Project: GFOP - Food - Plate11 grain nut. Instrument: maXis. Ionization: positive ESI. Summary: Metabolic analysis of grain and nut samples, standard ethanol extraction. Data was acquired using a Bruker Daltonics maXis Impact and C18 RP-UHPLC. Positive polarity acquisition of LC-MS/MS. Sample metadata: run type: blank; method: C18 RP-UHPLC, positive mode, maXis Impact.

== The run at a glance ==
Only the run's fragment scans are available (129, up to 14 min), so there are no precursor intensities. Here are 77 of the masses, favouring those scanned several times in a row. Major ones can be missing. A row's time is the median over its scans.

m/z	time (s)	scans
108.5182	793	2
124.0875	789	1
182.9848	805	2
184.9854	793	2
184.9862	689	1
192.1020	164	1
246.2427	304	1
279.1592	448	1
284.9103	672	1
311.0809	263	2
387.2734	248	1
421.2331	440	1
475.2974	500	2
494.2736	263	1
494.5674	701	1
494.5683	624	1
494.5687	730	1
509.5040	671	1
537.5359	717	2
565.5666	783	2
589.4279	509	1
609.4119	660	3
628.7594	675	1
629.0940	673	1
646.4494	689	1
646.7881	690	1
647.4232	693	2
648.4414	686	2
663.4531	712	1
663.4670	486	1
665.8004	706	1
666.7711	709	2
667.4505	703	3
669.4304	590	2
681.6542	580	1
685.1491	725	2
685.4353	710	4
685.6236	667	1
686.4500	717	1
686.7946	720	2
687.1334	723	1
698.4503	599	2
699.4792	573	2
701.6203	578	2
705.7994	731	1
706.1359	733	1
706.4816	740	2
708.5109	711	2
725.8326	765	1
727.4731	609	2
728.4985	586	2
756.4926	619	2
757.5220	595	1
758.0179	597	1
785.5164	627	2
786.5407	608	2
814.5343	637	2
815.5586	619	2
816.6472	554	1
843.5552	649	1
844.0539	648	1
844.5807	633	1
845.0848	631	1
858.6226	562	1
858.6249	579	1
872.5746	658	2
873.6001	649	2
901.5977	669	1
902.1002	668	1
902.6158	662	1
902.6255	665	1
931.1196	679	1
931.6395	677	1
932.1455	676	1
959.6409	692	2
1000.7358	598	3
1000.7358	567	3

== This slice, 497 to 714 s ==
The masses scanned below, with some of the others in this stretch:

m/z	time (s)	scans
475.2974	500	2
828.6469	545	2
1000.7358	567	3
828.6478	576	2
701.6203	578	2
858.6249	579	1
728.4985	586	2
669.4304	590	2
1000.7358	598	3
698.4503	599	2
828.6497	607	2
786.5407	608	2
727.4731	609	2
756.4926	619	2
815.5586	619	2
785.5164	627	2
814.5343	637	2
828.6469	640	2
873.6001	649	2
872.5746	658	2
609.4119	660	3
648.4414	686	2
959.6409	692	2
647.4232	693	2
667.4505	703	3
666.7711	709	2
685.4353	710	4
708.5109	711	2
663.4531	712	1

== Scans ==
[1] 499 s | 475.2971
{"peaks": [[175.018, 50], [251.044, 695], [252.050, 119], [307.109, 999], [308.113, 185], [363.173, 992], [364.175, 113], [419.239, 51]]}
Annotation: Ion C28H44O4P+, likely [M+H]+ of C28H43O4P; structure open. (p = 0.90).
Annotated peaks:
  363.173 C20H28O4P+
  307.109 C16H20O4P+

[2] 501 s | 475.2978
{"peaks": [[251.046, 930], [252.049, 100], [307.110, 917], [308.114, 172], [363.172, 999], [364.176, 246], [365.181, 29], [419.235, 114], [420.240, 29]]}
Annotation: Ion C28H44O4P+, likely [M+H]+ of C28H43O4P; structure open. (p = 0.90).
Annotated peaks:
  419.235 C24H36O4P+ (loss of C4H8)
  363.172 C20H28O4P+
  307.110 C16H20O4P+
  251.046 C12H12O4P+

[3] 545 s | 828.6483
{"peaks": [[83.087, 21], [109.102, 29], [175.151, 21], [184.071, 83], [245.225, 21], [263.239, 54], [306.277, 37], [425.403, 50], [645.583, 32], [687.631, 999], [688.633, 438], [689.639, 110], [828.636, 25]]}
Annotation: Composition C47H91NO8P+; not identified further. (p = 0.99).
Annotated peaks:
  687.631 C45H83O4+

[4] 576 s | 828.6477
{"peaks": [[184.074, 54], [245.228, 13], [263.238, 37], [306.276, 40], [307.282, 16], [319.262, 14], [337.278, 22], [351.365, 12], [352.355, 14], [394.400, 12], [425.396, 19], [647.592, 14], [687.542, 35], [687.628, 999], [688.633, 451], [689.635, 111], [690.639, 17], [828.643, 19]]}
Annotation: Composition C47H91NO8P+; not identified further. (p = 0.99). Likely class: Glycerophospholipids.
Annotated peaks:
  828.643 C47H91NO8P+ precursor
  687.628 C45H83O4+
  184.074 C5H15NO4P+

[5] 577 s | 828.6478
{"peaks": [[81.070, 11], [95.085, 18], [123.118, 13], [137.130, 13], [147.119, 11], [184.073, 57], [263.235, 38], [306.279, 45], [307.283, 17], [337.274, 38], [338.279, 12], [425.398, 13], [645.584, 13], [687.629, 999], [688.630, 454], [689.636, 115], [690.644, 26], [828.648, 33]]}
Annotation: Composition C47H91NO8P+; not identified further. (p = 0.99).
Annotated peaks:
  828.648 C47H91NO8P+ precursor
  687.629 C45H83O4+
  306.279 C20H36NO+
  184.073 C5H15NO4P+

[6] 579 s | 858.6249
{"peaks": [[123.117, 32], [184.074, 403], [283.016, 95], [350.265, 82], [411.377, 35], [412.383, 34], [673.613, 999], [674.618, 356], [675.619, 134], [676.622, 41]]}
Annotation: [M+H]+ of PS 41:2, C47H88NO10P (rule-based lipid annotation). Only the total of carbons and double bonds is known.
Annotated peaks:
  673.613 C44H81O4+
  283.016 C15H8O4P+

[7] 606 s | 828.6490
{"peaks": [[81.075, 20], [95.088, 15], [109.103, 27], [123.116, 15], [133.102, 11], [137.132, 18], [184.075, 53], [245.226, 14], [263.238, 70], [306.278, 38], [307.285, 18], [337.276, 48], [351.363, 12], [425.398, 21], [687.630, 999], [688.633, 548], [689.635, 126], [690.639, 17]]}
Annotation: Composition C47H91NO8P+; not identified further. (p = 0.99). Likely class: Glycerophospholipids.
Annotated peaks:
  687.630 C45H83O4+
  263.238 C18H31O+

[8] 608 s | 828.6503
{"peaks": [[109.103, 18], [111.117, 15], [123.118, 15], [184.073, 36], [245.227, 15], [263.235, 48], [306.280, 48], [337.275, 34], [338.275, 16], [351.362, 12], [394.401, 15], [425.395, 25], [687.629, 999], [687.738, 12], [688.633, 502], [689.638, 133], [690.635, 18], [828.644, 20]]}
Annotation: Lipid: PE 42:2 (C47H90NO8P, [M+H]+). Only the total of carbons and double bonds is known.
Annotated peaks:
  828.644 C47H91NO8P+ precursor
  687.629 C45H83O4+
  306.280 C20H36NO+

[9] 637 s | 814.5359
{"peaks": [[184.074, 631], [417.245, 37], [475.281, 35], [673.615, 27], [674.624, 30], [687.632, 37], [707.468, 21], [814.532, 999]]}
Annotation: Composition C45H78NNaO8P+; not identified further. (p = 0.92) Likely class: Glycerophospholipids. Another ion of the same compound would help confirm this.

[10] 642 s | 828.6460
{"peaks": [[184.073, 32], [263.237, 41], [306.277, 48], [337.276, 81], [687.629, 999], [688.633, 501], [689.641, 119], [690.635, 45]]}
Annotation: phosphatidylethanolamine; PE 42:2; C47H90NO8P; [M+H]+. Only the total of carbons and double bonds is known.
Annotated peaks:
  687.629 C45H83O4+
  263.237 C18H31O+

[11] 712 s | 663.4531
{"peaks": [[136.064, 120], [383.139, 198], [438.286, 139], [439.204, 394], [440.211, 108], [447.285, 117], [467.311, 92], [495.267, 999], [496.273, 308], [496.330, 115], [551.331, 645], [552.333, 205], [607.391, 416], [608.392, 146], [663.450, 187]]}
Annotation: Neutral formula C42H63O4P ([M+H]+); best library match Tris(2,4-di-tert-butylphenyl)phosphate, SMILES CC(C)(C)c1ccc(OP(=O)(Oc2ccc(C(C)(C)C)cc2C(C)(C)C)Oc2ccc(C(C)(C)C)cc2C(C)(C)C)c(C(C)(C)C)c1. No standard was run, so an isomer is possible.
Annotated peaks:
  663.450 C42H64O4P+ precursor
  607.391 C38H56O4P+ (loss of C4H8)
  551.331 C34H48O4P+
  495.267 C30H40O4P+
  440.211 C26H33O4P+•
  439.204 C26H32O4P+
  383.139 C22H24O4P+

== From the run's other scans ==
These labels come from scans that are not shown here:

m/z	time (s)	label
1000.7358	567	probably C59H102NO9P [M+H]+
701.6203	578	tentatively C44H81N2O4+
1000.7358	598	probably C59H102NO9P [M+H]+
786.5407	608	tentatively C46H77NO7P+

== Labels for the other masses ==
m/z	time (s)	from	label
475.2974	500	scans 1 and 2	probably C28H43O4P [M+H]+
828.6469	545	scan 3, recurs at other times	C47H91NO8P+ (perhaps background, or a peak's tail)
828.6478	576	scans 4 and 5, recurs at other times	C47H91NO8P+ (perhaps background, or a peak's tail)
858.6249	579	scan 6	PS 41:2, C47H88NO10P [M+H]+
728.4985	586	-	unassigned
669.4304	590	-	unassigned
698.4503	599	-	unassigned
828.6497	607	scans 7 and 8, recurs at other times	PE 42:2, C47H90NO8P [M+H]+ (perhaps background, or a peak's tail)
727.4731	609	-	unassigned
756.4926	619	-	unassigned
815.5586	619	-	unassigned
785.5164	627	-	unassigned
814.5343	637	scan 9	probably C45H78NNaO8P+
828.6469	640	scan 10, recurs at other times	PE 42:2, C47H90NO8P [M+H]+ (perhaps background, or a peak's tail)
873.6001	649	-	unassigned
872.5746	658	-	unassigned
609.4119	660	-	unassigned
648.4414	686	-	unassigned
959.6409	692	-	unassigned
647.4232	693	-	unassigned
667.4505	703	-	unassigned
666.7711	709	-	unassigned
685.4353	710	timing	probably [M+Na]+ of the molecule that gives 663.4531 (putatively Tris(2,4-di-tert-butylphenyl)phosphate), usually a lab contaminant
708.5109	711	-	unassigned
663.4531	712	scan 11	putatively Tris(2,4-di-tert-butylphenyl)phosphate, C42H63O4P [M+H]+, usually a lab contaminant

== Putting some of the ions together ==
- At 712 s, 2 masses probably come from one molecule, putatively Tris(2,4-di-tert-butylphenyl)phosphate (C42H63O4P), usually a lab contaminant: 663.4531 [M+H]+ and 685.4353 [M+Na]+.